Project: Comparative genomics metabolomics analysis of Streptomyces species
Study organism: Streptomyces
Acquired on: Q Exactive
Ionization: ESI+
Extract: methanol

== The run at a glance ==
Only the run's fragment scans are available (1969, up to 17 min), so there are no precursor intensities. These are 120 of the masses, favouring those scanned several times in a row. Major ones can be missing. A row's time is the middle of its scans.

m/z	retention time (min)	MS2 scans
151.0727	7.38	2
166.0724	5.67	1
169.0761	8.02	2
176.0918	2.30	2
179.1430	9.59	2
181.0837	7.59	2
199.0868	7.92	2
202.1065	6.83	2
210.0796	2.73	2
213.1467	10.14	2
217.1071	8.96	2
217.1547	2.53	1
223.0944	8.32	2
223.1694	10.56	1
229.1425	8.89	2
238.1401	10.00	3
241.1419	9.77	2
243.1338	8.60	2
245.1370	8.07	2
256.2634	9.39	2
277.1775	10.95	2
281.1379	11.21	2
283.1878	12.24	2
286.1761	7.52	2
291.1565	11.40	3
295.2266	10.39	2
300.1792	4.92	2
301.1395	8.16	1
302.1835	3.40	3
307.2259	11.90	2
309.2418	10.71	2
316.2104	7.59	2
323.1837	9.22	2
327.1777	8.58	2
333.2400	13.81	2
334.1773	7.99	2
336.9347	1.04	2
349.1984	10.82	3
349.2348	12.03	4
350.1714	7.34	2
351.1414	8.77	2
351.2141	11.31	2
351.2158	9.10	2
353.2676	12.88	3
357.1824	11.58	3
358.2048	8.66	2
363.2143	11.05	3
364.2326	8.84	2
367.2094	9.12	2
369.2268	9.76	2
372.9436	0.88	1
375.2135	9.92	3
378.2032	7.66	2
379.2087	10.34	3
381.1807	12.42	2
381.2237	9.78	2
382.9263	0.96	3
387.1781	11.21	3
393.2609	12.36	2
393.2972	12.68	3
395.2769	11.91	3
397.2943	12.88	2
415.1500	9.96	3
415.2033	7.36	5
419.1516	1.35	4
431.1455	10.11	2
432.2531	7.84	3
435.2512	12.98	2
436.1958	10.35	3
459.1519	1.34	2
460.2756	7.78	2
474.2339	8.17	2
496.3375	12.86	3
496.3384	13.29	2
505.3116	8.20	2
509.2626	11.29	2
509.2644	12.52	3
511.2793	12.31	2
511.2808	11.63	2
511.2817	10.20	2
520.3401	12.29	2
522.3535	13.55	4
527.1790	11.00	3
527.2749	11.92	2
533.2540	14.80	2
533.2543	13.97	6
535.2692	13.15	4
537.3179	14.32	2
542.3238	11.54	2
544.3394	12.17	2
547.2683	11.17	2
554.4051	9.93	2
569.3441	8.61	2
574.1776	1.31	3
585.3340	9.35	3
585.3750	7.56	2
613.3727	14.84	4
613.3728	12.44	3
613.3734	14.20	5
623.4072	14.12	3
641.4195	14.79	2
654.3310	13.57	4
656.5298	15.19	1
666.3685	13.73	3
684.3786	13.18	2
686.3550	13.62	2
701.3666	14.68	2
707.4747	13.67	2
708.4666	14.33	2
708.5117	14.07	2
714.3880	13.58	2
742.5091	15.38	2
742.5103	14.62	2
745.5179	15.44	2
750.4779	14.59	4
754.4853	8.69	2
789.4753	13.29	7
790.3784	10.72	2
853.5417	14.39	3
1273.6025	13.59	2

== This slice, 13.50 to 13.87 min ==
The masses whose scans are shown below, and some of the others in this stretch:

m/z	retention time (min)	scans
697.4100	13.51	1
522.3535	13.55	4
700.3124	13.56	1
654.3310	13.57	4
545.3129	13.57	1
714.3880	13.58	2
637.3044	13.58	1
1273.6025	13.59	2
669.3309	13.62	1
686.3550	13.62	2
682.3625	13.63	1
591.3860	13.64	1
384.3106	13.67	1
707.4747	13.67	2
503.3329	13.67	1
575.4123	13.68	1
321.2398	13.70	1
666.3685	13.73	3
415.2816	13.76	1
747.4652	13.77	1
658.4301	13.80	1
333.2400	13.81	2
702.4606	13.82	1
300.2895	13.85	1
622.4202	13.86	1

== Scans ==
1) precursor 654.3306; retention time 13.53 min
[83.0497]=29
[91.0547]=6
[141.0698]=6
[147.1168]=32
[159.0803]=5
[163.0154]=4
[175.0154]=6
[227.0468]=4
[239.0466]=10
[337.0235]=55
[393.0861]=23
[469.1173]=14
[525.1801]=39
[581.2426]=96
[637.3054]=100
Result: [M+NH4]+ of C33H50O8P2; best candidate, uncertain: CC(C)(C)c1ccc(OP2(=O)OCC3(CO2)COP(=O)(Oc2ccc(C(C)(C)C)cc2C(C)(C)C)OC3)c(C(C)(C)C)c1. Confidence 0.66.
Candidates for C33H50O8P2 [M+NH4]+, with the chance of each: CC(C)(C)c1ccc(OP2(=O)OCC3(CO2)COP(=O)(Oc2ccc(C(C)(C)C)cc2C(C)(C)C)OC3)c(C(C)(C)C)c1, p=0.66; other, p=0.34
Peaks: 637.3054 = C33H51O8P2+ (NH3 lost); 581.2426 = C29H43O8P2+ (C4H11N lost); 525.1801 = C25H35O8P2+ (C8H19N lost); 469.1173 = C21H27O8P2+ (C12H27N lost); 393.0861 = C15H23O8P2+; 337.0235 = C11H15O8P2+; 239.0466 = C11H12O4P+; 227.0468 = C10H12O4P+; 175.0154 = C6H8O4P+; 163.0154 = C5H8O4P+; 159.0803 = C11H11O+; 147.1168 = C11H15+; 141.0698 = C11H9+; 91.0547 = C7H7+; 83.0497 = C5H7O+

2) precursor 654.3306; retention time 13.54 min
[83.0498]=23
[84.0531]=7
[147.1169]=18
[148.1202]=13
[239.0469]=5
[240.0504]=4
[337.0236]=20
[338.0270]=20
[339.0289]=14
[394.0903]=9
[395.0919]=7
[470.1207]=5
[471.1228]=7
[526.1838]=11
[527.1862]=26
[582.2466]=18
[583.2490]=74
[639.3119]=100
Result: Best ion formula, uncertain: C33H54NO8P2+. A better scan would help confirm this. Confidence 0.76.
Peaks: 639.3119 = C32H51NO8P2+•; 338.0270 = C18H12O3P2+•; 337.0236 = C11H15O8P2+; 239.0469 = C11H12O4P+; 147.1169 = C11H15+; 83.0498 = C5H7O+

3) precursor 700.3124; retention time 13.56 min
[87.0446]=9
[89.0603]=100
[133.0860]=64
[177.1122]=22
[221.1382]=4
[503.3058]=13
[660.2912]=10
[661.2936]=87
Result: Fragments with one fitting formula: 133.0860 C6H13O3+, 89.0603 C4H9O2+, 87.0446 C4H7O2+. Formula: undetermined. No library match.

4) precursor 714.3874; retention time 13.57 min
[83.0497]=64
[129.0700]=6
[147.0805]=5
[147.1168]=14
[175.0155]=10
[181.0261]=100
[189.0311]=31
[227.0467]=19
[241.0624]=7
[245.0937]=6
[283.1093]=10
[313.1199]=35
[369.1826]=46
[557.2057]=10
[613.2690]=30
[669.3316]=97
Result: Losses from the precursor: C2H7N to 669.3316. Fragments with one fitting formula: 147.1168 C11H15+, 129.0700 C10H9+, 83.0497 C5H7O+. Formula: undetermined. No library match.

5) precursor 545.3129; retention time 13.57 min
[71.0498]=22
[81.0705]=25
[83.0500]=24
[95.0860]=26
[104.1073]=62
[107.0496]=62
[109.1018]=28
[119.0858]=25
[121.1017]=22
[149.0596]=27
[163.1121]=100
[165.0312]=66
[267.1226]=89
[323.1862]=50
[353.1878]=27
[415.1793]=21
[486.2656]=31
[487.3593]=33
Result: Fragments with one fitting formula: 163.1121 C11H15O+, 121.1017 C9H13+, 119.0858 C9H11+, 109.1018 C8H13+, 107.0496 C7H7O+, 104.1073 C5H14NO+, 95.0860 C7H11+, 81.0705 C6H9+. Formula: undetermined. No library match.

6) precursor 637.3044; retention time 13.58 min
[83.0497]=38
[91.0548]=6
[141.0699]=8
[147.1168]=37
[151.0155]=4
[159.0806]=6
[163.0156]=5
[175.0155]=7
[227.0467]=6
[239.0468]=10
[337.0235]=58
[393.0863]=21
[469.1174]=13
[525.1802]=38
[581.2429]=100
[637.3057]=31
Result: Comes out with scan 1, and together they fit one molecule, C33H50O8P2, as [M+NH4]+ there and [M+H]+ here. That would make the ion C33H51O8P2+.
Candidates for C33H50O8P2 [M+H]+, with the chance of each: CC(C)(C)c1ccc(OP2(=O)OCC3(CO2)COP(=O)(Oc2ccc(C(C)(C)C)cc2C(C)(C)C)OC3)c(C(C)(C)C)c1, p=0.49; other, p=0.51
Peaks: 637.3057 = C33H51O8P2+ precursor; 581.2429 = C29H43O8P2+ (C4H8 lost); 525.1802 = C25H35O8P2+ (C8H16 lost); 469.1174 = C21H27O8P2+ (C12H24 lost); 393.0863 = C15H23O8P2+; 337.0235 = C11H15O8P2+; 239.0468 = C11H12O4P+; 227.0467 = C10H12O4P+; 175.0155 = C6H8O4P+; 163.0156 = C5H8O4P+; 159.0806 = C11H11O+; 151.0155 = C4H8O4P+; 147.1168 = C11H15+; 141.0699 = C11H9+; 91.0548 = C7H7+; 83.0497 = C5H7O+

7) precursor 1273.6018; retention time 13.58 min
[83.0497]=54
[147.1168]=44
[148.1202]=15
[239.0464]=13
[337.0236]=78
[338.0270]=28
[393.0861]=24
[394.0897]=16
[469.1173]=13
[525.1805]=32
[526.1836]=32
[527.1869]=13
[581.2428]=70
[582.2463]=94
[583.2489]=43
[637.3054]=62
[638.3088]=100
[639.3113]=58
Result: Appears at about the same time as scan 1, and the two masses fit one molecule, C33H50O8P2, as [M+NH4]+ there and [2M+H]+ here. Going by this scan only: Possibly a dimer of the ion at 637.3054. Fragments with one fitting formula: 147.1168 C11H15+, 83.0497 C5H7O+. Formula: undetermined. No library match.

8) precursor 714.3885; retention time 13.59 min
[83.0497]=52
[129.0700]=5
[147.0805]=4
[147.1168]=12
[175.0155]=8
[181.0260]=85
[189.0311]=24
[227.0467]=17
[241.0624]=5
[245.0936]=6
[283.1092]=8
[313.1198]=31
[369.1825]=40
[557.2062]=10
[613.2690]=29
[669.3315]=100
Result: Losses from the precursor: C2H7N to 669.3315. Fragments with one fitting formula: 147.1168 C11H15+, 83.0497 C5H7O+. Formula: undetermined. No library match.

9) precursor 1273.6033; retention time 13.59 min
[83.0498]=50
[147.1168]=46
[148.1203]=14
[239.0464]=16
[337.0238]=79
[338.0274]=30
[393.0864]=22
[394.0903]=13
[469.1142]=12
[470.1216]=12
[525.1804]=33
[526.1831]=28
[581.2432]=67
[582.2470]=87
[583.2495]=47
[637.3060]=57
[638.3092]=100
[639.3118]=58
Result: Comes out with scan 1, and the two masses fit one molecule, C33H50O8P2, as [M+NH4]+ there and [2M+H]+ here. Going by this scan only: Possibly a dimer of the ion at 637.3060. Fragments with one fitting formula: 147.1168 C11H15+, 83.0498 C5H7O+. Formula: undetermined. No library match.

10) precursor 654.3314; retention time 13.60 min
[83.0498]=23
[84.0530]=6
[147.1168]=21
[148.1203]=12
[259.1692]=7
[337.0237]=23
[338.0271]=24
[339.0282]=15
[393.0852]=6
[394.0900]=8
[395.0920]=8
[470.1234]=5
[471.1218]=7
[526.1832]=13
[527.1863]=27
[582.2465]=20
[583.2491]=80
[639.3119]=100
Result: Best ion formula, uncertain: C33H54NO8P2+. A better scan would help confirm this. Confidence 0.76.
Peaks: 639.3119 = C32H51NO8P2+•; 338.0271 = C18H12O3P2+•; 337.0237 = C11H15O8P2+; 259.1692 = C17H23O2+; 147.1168 = C11H15+; 83.0498 = C5H7O+

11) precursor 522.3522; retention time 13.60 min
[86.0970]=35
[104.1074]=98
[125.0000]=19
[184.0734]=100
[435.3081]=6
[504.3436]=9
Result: Fragments with one fitting formula: 104.1074 C5H14NO+, 86.0970 C5H12N+. Formula: undetermined. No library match.

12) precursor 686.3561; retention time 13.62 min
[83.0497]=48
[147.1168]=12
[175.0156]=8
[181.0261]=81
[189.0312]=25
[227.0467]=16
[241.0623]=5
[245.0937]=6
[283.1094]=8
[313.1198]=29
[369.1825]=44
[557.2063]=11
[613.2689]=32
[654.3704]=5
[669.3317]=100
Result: C34H58NO9P2+; most likely C34H54O9P2 as [M+NH4]+. No structure assigned. Confidence 0.78.
Peaks: 669.3317 = C34H55O9P2+ (NH3 lost); 613.2689 = C30H47O9P2+ (C4H11N lost); 557.2063 = C26H39O9P2+ (C8H19N lost); 369.1825 = C19H30O5P+; 313.1198 = C15H22O5P+; 283.1094 = C14H20O4P+; 245.0937 = C11H18O4P+; 241.0623 = C11H14O4P+; 227.0467 = C10H12O4P+; 189.0312 = C7H10O4P+; 181.0261 = C5H10O5P+; 175.0156 = C6H8O4P+; 147.1168 = C11H15+; 83.0497 = C5H7O+

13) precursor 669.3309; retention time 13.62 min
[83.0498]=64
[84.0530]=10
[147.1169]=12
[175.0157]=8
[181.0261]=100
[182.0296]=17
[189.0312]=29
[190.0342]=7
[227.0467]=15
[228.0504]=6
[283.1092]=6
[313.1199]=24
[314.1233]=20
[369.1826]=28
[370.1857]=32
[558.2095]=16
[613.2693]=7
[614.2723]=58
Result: Elutes with scan 12, and the two masses fit one molecule, C34H54O9P2, as [M+NH4]+ there and [M+H]+ here. That would make the ion C34H55O9P2+.
Peaks: 613.2693 = C30H47O9P2+ (C4H8 lost); 369.1826 = C19H30O5P+; 313.1199 = C15H22O5P+; 283.1092 = C14H20O4P+; 227.0467 = C10H12O4P+; 189.0312 = C7H10O4P+; 181.0261 = C5H10O5P+; 175.0157 = C6H8O4P+; 147.1169 = C11H15+; 83.0498 = C5H7O+

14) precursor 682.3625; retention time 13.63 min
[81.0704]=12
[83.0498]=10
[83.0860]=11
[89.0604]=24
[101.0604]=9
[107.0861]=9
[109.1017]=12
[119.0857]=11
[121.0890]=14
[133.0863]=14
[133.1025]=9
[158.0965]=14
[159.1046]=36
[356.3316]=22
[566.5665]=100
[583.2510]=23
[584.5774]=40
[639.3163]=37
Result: Fragments with one fitting formula: 158.0965 C11H12N+, 133.0863 C6H13O3+, 119.0857 C9H11+, 109.1017 C8H13+, 107.0861 C8H11+, 101.0604 C5H9O2+, 83.0860 C6H11+, 83.0498 C5H7O+, 81.0704 C6H9+. Formula: undetermined. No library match.

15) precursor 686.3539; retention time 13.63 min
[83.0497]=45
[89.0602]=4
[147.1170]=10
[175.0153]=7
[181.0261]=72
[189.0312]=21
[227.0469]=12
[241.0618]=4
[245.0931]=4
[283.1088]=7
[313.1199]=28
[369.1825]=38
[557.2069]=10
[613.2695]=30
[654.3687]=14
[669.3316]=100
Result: Fragments with one fitting formula: 147.1170 C11H15+, 83.0497 C5H7O+. Formula: undetermined. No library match.

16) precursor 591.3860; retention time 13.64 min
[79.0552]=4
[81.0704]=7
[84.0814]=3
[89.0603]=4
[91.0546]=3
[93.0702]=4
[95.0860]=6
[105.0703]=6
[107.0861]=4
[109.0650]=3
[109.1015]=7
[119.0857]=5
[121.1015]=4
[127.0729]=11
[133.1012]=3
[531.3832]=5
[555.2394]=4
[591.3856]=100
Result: Fragments with one fitting formula: 133.1012 C10H13+, 121.1015 C9H13+, 119.0857 C9H11+, 109.1015 C8H13+, 109.0650 C7H9O+, 107.0861 C8H11+, 105.0703 C8H9+, 95.0860 C7H11+, 93.0702 C7H9+, 91.0546 C7H7+, 89.0603 C4H9O2+, 84.0814 C5H10N+, 81.0704 C6H9+. Formula: undetermined. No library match.

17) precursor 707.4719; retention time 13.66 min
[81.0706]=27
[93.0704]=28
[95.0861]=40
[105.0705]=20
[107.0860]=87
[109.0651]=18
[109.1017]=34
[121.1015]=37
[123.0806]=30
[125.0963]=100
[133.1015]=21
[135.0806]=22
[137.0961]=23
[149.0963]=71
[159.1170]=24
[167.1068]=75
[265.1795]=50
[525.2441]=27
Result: Composition C40H67O10+; not identified further. Confidence 0.93.
Peaks: 265.1795 = C16H25O3+; 167.1068 = C10H15O2+; 159.1170 = C12H15+; 149.0963 = C10H13O+; 137.0961 = C9H13O+; 135.0806 = C9H11O+; 133.1015 = C10H13+; 125.0963 = C8H13O+; 123.0806 = C8H11O+; 121.1015 = C9H13+; 109.1017 = C8H13+; 109.0651 = C7H9O+; 107.0860 = C8H11+; 105.0705 = C8H9+; 95.0861 = C7H11+; 93.0704 = C7H9+; 81.0706 = C6H9+

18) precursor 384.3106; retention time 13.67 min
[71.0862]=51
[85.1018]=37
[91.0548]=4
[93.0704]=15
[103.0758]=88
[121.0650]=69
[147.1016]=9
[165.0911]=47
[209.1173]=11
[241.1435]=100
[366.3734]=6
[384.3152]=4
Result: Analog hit: MG 18:3 | [M+NH4]+ | delta +14.0157 | +CH2. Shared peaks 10, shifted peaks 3. That gives C22H38O4 ([M+NH4]+). Probably one more CH2 (methylated form or homolog); the site is not known. The link is tentative.
Peaks: 384.3152 = C22H42NO4+ precursor; 241.1435 = C13H21O4+ (C9H21N lost); 209.1173 = C12H17O3+; 165.0911 = C10H13O2+; 147.1016 = C7H15O3+; 121.0650 = C8H9O+; 103.0758 = C5H11O2+; 93.0704 = C7H9+; 85.1018 = C6H13+; 71.0862 = C5H11+

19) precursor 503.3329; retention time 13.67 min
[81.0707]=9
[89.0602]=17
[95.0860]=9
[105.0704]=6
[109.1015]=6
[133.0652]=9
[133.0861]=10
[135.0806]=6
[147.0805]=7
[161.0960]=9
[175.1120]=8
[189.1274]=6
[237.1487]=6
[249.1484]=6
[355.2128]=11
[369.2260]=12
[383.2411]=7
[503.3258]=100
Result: Fragments with one fitting formula: 161.0960 C11H13O+, 135.0806 C9H11O+, 133.0861 C6H13O3+, 109.1015 C8H13+, 105.0704 C8H9+, 95.0860 C7H11+, 89.0602 C4H9O2+. Formula: undetermined. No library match.

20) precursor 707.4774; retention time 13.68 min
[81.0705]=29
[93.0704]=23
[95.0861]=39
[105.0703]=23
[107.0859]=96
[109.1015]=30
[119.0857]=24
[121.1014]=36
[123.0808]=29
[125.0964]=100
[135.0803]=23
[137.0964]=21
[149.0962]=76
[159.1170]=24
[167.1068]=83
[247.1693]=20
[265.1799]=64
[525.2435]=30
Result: Fragments with one fitting formula: 159.1170 C12H15+, 149.0962 C10H13O+, 137.0964 C9H13O+, 135.0803 C9H11O+, 125.0964 C8H13O+, 123.0808 C8H11O+, 121.1014 C9H13+, 119.0857 C9H11+, 109.1015 C8H13+, 107.0859 C8H11+, 105.0703 C8H9+, 95.0861 C7H11+, 93.0704 C7H9+, 81.0705 C6H9+. Formula: undetermined. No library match.

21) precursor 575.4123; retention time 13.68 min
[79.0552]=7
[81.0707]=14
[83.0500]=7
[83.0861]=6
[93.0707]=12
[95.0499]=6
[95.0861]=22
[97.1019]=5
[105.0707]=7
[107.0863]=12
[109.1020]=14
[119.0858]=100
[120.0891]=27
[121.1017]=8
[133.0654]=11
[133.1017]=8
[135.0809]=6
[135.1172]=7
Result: Fragments with one fitting formula: 135.1172 C10H15+, 135.0809 C9H11O+, 133.1017 C10H13+, 121.1017 C9H13+, 119.0858 C9H11+, 107.0863 C8H11+, 95.0861 C7H11+, 83.0861 C6H11+. Formula: undetermined. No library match.

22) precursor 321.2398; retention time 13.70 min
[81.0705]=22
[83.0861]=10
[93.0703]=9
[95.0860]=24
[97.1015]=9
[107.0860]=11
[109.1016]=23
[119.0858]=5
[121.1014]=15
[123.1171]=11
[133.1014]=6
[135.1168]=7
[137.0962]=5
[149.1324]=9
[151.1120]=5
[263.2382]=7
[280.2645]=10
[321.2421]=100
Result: Best ion formula, uncertain: C18H34NaO3+. Confidence 0.89.
Peaks: 321.2421 = C18H34NaO3+ precursor; 263.2382 = C18H31O+; 151.1120 = C10H15O+; 149.1324 = C11H17+; 137.0962 = C9H13O+; 135.1168 = C10H15+; 133.1014 = C10H13+; 123.1171 = C9H15+ (C9H19NaO3 lost); 121.1014 = C9H13+; 119.0858 = C9H11+; 109.1016 = C8H13+; 107.0860 = C8H11+; 97.1015 = C7H13+; 95.0860 = C7H11+; 93.0703 = C7H9+; 83.0861 = C6H11+; 81.0705 = C6H9+

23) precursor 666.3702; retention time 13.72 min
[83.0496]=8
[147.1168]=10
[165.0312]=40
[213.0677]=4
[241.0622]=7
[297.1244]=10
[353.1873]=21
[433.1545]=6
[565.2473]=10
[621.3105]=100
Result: Fragments with one fitting formula: 147.1168 C11H15+, 83.0496 C5H7O+. Formula: undetermined. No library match.

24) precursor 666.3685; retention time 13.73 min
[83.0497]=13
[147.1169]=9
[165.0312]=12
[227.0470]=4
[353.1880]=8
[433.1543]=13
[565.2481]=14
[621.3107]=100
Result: Losses from the precursor: C2H7N to 621.3107. Fragments with one fitting formula: 147.1169 C11H15+, 83.0497 C5H7O+. Tentative formulas, best first: C35H58NO7P2+, score 0.34. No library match.

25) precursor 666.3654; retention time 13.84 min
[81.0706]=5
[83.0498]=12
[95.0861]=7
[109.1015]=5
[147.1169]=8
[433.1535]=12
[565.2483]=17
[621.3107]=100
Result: Fragments with one fitting formula: 147.1169 C11H15+, 109.1015 C8H13+, 95.0861 C7H11+, 83.0498 C5H7O+. Formula: undetermined. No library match.

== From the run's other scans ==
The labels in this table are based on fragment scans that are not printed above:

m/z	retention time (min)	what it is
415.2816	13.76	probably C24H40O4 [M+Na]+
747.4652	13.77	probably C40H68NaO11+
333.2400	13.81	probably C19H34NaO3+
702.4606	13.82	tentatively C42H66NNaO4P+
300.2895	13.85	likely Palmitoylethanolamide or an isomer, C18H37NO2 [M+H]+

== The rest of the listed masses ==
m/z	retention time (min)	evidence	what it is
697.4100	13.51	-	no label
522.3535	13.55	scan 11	no label
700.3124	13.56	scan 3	no label
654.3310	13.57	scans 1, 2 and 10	tentatively CC(C)(C)c1ccc(OP2(=O)OCC3(CO2)COP(=O)(Oc2ccc(C(C)(C)C)cc2C(C)(C)C)OC3)c(C(C)(C)C)c1, C33H50O8P2 [M+NH4]+, usually a lab contaminant
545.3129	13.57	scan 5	no label
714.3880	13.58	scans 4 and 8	no label
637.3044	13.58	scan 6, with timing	probably [M+H]+ of the molecule that gives 654.3310 (C33H50O8P2), usually a lab contaminant
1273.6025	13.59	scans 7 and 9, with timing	probably [2M+H]+ of the molecule that gives 654.3310 (C33H50O8P2), usually a lab contaminant
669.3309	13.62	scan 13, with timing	probably [M+H]+ of the molecule that gives 686.3550 (C34H54O9P2)
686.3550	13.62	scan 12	probably C34H54O9P2 [M+NH4]+
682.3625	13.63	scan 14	no label
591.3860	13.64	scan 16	no label
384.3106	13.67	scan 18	probably C22H38O4 [M+NH4]+
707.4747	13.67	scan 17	C40H67O10+
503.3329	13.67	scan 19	no label
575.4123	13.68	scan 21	no label
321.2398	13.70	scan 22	tentatively C18H34NaO3+
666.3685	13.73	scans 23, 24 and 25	no label
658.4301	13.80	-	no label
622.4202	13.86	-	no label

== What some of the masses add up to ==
- At 13.57 min, 3 masses probably come from one molecule, tentatively CC(C)(C)c1ccc(OP2(=O)OCC3(CO2)COP(=O)(Oc2ccc(C(C)(C)C)cc2C(C)(C)C)OC3)c(C(C)(C)C)c1 (C33H50O8P2), usually a lab contaminant: 654.3310 [M+NH4]+, 637.3044 [M+H]+ and 1273.6025 [2M+H]+.
- At 13.62 min, 2 masses probably come from one molecule, C34H54O9P2: 686.3550 [M+NH4]+ and 669.3309 [M+H]+.